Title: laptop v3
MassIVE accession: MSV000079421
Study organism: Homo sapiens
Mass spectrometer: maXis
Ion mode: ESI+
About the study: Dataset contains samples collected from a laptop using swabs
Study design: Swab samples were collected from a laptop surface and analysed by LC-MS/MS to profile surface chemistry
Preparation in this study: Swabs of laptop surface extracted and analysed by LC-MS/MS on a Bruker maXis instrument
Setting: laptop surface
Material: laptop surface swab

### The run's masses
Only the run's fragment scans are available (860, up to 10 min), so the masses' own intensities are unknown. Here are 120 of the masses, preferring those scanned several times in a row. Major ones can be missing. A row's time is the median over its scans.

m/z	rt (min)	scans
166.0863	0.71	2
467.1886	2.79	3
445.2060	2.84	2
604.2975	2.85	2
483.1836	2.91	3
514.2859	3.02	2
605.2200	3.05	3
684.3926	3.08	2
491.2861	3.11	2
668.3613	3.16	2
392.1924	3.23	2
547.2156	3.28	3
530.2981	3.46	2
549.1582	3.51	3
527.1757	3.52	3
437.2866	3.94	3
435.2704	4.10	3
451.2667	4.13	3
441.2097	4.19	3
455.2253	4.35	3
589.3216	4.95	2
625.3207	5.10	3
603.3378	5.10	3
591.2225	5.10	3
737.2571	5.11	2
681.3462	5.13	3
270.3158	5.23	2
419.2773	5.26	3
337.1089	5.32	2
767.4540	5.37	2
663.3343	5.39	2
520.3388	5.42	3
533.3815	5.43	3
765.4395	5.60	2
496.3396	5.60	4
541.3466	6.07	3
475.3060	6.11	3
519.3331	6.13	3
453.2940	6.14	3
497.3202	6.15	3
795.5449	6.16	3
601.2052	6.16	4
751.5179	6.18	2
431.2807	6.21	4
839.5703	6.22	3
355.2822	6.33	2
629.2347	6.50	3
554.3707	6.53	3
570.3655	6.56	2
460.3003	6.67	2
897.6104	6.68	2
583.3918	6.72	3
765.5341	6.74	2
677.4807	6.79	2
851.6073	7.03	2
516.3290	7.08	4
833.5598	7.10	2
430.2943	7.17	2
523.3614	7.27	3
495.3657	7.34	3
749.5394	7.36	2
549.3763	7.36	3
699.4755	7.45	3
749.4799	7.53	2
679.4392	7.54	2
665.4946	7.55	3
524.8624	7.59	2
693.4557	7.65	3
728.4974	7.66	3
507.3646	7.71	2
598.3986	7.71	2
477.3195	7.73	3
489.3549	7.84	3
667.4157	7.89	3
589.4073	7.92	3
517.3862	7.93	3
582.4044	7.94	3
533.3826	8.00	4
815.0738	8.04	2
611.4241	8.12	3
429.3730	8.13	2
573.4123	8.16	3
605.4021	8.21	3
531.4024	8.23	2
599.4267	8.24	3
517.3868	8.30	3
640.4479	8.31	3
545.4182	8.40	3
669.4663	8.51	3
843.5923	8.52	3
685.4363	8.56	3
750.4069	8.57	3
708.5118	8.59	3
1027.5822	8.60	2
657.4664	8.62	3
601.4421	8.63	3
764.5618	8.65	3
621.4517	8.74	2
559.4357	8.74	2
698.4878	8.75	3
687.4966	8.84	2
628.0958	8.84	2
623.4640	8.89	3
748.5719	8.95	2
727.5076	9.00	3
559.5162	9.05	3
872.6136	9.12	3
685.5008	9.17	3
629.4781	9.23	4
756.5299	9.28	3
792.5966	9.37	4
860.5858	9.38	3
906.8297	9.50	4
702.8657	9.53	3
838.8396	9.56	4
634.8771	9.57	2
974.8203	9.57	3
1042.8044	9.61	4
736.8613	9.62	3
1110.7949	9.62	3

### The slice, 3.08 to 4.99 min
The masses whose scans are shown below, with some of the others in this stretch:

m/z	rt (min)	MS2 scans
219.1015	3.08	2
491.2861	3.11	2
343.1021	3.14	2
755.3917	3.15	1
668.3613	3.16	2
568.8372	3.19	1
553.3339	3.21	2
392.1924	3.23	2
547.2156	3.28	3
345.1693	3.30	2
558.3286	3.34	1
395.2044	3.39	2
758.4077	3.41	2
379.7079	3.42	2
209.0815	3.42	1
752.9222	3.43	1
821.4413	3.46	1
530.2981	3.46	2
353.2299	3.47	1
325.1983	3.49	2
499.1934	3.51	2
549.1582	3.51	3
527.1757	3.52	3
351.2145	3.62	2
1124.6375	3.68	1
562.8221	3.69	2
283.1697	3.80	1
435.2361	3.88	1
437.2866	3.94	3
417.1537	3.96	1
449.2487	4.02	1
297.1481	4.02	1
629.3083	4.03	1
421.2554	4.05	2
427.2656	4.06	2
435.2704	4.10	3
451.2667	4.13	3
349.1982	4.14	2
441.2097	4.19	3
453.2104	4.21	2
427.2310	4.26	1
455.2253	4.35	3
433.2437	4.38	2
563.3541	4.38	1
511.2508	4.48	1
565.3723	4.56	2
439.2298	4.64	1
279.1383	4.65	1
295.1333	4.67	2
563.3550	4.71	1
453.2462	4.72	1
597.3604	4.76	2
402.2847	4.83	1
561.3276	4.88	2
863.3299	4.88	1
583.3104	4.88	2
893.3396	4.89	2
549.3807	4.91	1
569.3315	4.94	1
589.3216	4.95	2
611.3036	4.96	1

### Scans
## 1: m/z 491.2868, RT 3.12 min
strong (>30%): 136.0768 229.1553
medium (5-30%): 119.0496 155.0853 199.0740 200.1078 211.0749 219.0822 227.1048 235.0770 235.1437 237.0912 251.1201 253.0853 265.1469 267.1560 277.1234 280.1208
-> By mass alone: 155.0853 C12H11+.

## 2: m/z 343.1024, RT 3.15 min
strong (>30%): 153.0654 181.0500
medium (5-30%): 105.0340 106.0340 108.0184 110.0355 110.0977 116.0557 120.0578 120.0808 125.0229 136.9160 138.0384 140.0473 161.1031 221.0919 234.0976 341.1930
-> Precursor loses C6H10O5 to 181.0500. By mass alone: 120.0808 C8H10N+, 108.0184 C4H2N3O+.

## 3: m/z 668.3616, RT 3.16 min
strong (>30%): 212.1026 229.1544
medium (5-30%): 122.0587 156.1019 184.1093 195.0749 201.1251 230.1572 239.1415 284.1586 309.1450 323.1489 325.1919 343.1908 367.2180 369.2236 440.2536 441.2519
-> Likely formula C30H49N7O10 ([M+H]+, ion C30H50N7O10+). A better scan would help confirm this.
Peak assignments:
- 122.0587 = C5H6N4+•
- 156.1019 = C8H14NO2+
- 201.1251 = C12H15N3+•
- 212.1026 = C9H14N3O3+
- 229.1544 = C11H21N2O3+
- 325.1919 = C20H25N2O2+
- 440.2536 = C25H34N3O4+

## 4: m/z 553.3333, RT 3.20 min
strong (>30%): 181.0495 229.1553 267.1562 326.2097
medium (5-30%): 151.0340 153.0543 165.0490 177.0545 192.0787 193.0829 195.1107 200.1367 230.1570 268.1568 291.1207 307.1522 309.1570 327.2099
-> Tentative composition C26H45N6O7+. This spectrum alone may not be enough to confirm it.
Possible structures for C26H44N6O7 [M+H]+ (probability):
- CC(C)CC(N)C(=O)N1CCCC1C(=O)NC(C(=O)N1CCCC1C(=O)NC(CCC(N)=O)C(=O)O)C(C)C (0.27)
- CCC(C)C(N)C(=O)N1CCCC1C(=O)NC(C(=O)N1CCCC1C(=O)NC(CCC(N)=O)C(=O)O)C(C)C (in silico) (0.04)
- not listed (0.69)
Peak assignments:
- 151.0340 = C3H7N2O5+
- 153.0543 = C8H9O3+
- 177.0545 = C10H9O3+
- 181.0495 = C9H9O4+
- 192.0787 = C11H12O3+•
- 229.1553 = C11H21N2O3+

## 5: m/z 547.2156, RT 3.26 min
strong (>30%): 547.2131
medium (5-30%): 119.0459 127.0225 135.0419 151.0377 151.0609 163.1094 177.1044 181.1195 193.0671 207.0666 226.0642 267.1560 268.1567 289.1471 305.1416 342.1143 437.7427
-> Tentative composition C26H36NaO11+. Another ion of the same compound would help confirm this.

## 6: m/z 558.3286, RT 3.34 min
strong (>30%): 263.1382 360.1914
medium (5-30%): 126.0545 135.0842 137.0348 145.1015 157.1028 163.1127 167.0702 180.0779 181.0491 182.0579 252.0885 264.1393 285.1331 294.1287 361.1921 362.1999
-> Tentative composition C29H44N5O6+.
Peak assignments:
- 126.0545 = C6H8NO2+
- 137.0348 = C6H5N2O2+
- 145.1015 = C11H13+
- 163.1127 = C11H15O+
- 167.0702 = C9H11O3+
- 180.0779 = C10H12O3+•
- 181.0491 = C9H9O4+
- 252.0885 = C13H10N5O+
- 263.1382 = C14H19N2O3+
- 294.1287 = C22H16N+
- 360.1914 = C19H26N3O4+
- 362.1999 = C23H26N2O2+•

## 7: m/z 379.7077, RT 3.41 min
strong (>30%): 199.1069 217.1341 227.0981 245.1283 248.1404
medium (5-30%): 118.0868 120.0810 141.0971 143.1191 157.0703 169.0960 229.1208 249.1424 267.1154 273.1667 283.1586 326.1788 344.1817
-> By mass alone: 120.0810 C8H10N+, 118.0868 C5H12NO2+.

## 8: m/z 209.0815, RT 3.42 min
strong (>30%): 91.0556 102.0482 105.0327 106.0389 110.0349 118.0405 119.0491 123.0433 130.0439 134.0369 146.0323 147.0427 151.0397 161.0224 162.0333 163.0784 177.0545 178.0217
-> The ion is C11H13O4+.

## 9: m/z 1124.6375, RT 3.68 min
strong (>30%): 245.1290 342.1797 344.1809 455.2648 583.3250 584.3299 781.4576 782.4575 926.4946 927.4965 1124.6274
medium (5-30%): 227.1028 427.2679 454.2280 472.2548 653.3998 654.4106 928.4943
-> No annotation.

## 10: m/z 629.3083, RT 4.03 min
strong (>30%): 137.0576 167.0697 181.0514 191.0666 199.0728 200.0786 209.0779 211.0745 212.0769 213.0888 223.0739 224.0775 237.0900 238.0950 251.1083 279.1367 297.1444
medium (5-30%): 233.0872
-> The ion is C38H45O8+. A better scan would help confirm this. Much of the strong signal is not assigned to this ion.

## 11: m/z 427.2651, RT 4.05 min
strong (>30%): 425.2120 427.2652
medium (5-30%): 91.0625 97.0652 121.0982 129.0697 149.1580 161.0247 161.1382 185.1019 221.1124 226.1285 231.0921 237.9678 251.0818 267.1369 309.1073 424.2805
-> By mass alone: 129.0697 C10H9+, 97.0652 C6H9O+.

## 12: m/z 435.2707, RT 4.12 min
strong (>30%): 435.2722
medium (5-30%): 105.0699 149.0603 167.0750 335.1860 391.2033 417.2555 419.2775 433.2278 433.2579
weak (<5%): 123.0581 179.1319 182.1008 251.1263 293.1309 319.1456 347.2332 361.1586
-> By mass alone: 105.0699 C8H9+.

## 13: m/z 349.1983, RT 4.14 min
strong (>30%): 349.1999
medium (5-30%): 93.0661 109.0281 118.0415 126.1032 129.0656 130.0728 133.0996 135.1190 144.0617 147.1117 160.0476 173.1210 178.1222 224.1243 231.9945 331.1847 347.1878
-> Tentative composition C20H29O5+. A better scan would help confirm this.

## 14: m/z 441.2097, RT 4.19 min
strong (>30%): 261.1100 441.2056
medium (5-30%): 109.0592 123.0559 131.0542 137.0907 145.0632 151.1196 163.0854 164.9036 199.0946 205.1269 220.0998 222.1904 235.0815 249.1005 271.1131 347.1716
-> No annotation.

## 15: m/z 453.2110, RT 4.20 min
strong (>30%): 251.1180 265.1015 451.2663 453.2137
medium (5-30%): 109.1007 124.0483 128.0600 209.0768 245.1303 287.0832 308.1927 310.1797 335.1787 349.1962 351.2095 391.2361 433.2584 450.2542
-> By mass alone: 109.1007 C8H13+.

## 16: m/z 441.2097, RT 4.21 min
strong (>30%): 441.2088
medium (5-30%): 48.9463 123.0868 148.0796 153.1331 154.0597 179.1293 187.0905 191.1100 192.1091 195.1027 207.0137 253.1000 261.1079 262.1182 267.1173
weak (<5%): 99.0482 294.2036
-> Tentative composition C20H34NaO9+. Another ion of the same compound would help confirm this.

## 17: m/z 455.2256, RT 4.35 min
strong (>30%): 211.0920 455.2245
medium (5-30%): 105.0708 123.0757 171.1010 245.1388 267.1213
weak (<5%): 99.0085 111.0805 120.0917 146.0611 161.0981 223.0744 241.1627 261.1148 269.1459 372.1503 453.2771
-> Tentative composition C21H36NaO9+. A better scan would help confirm this.

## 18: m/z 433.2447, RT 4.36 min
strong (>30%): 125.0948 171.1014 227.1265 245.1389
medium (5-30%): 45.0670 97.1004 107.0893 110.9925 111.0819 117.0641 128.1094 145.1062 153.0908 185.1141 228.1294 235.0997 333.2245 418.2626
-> Tentative composition C21H37O9+.
Peak assignments:
- 97.1004 = C7H13+
- 153.0908 = C9H13O2+
- 171.1014 = C9H15O3+
- 227.1265 = C12H19O4+
- 245.1389 = C12H21O5+

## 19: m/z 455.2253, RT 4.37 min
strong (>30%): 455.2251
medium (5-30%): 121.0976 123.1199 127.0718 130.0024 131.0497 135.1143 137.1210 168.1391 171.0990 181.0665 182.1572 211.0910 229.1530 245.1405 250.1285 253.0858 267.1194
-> Tentative composition C21H36NaO9+. A better scan would help confirm this.

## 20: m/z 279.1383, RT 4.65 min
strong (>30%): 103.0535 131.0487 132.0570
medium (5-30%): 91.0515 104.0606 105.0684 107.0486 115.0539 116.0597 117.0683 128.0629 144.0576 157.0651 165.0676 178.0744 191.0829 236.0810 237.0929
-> The ion is C19H19O2+. A better scan would help confirm this.
Peak assignments:
- 103.0535 = C8H7+
- 107.0486 = C7H7O+
- 115.0539 = C9H7+
- 128.0629 = C10H8+•
- 131.0487 = C9H7O+
- 132.0570 = C9H8O+•
- 144.0576 = C10H8O+•
- 157.0651 = C11H9O+

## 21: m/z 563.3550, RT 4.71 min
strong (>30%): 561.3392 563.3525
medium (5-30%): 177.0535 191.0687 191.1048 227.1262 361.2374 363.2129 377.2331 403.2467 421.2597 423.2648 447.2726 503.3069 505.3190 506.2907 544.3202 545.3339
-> Tentative composition C30H52NaO8+. A better scan would help confirm this.

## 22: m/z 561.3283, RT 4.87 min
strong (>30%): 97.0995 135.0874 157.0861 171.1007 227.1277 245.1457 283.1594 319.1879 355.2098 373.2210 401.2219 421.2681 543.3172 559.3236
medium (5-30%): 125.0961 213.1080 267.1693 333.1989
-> Tentative composition C28H49O11+. A better scan would help confirm this.

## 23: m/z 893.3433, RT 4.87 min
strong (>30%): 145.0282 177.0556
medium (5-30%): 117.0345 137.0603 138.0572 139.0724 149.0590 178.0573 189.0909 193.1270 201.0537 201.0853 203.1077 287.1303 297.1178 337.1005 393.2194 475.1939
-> Tentative composition C50H53O15+. A better scan would help confirm this.
Peak assignments:
- 117.0345 = C8H5O+
- 137.0603 = C8H9O2+
- 145.0282 = C9H5O2+
- 149.0590 = C9H9O2+
- 177.0556 = C10H9O3+
- 189.0909 = C12H13O2+
- 201.0537 = C12H9O3+
- 203.1077 = C13H15O2+
- 297.1178 = C11H21O9+
- 393.2194 = C29H29O+
- 475.1939 = C25H31O9+

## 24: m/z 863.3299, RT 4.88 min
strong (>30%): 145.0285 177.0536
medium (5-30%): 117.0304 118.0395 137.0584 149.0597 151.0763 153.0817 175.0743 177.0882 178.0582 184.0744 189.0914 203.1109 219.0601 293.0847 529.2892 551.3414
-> By mass alone: 151.0763 C9H11O2+, 118.0395 C6H4N3+.

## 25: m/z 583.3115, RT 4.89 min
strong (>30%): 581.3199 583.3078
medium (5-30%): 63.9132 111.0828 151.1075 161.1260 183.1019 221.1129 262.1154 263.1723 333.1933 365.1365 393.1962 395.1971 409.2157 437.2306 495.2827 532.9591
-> Tentative composition C28H48NaO11+. Another ion of the same compound would help confirm this.

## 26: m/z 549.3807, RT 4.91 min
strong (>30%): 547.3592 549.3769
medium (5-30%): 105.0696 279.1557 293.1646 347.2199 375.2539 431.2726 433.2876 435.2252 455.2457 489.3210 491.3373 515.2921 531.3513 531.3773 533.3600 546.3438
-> Tentative composition C32H53O7+. A better scan would help confirm this.

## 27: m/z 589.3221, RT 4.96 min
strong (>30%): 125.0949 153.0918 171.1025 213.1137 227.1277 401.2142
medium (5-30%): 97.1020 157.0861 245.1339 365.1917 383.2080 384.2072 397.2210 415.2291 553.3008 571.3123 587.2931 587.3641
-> Tentative composition C29H49O12+.
Peak assignments:
- 97.1020 = C7H13+
- 153.0918 = C9H13O2+
- 157.0861 = C8H13O3+
- 171.1025 = C9H15O3+
- 227.1277 = C12H19O4+
- 245.1339 = C19H17+
- 383.2080 = C20H31O7+
- 397.2210 = C21H33O7+
- 401.2142 = C20H33O8+
- 553.3008 = C29H45O10+ loss of 2 H2O
- 571.3123 = C29H47O11+ loss of H2O

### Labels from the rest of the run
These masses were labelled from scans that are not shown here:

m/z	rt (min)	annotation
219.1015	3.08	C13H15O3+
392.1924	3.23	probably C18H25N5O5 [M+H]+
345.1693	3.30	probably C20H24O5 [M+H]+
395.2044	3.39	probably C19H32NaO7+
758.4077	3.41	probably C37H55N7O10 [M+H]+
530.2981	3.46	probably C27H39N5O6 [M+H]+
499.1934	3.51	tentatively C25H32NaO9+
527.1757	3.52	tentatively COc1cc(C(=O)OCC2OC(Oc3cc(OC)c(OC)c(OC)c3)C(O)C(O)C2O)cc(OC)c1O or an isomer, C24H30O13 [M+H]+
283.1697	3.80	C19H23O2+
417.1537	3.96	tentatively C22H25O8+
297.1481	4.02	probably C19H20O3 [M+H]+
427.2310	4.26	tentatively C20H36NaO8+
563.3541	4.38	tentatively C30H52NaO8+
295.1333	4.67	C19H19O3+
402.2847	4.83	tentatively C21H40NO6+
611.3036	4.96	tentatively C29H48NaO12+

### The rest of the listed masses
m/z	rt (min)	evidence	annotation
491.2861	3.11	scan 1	unknown
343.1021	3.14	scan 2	unknown
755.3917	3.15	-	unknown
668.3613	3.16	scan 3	probably C30H49N7O10 [M+H]+
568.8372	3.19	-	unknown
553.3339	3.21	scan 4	tentatively C26H45N6O7+
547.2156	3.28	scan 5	tentatively C26H36NaO11+
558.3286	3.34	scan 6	tentatively C29H44N5O6+
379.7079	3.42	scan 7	unknown
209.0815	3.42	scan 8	probably C11H13O4+
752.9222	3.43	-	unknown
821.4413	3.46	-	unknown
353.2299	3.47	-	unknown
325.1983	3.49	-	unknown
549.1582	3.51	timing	probably [M+Na]+ of the molecule that gives 527.1757 (C24H30O13)
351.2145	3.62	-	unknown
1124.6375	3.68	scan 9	unknown
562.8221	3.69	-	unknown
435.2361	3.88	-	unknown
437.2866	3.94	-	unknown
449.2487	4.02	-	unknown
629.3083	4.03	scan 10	probably C38H45O8+ (the spectrum may be mixed)
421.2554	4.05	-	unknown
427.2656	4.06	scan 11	unknown
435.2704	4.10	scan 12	unknown
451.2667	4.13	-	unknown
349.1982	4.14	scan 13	tentatively C20H29O5+
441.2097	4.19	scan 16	tentatively C20H34NaO9+
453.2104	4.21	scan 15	unknown
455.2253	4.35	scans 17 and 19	tentatively C21H36NaO9+
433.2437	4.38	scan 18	tentatively C21H37O9+
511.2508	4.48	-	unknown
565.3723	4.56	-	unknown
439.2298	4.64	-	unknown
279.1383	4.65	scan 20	probably C19H19O2+
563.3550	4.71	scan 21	tentatively C30H52NaO8+
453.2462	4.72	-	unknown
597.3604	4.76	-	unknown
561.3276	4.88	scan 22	tentatively C28H49O11+
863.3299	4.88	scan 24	unknown
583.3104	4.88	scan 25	tentatively C28H48NaO11+
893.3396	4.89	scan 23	tentatively C50H53O15+
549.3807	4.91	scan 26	tentatively C32H53O7+
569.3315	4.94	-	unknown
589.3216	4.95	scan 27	tentatively C29H49O12+

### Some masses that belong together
- At 3.52 min, 2 masses probably come from one molecule, tentatively COc1cc(C(=O)OCC2OC(Oc3cc(OC)c(OC)c(OC)c3)C(O)C(O)C2O)cc(OC)c1O or an isomer (C24H30O13): 527.1757 [M+H]+ and 549.1582 [M+Na]+.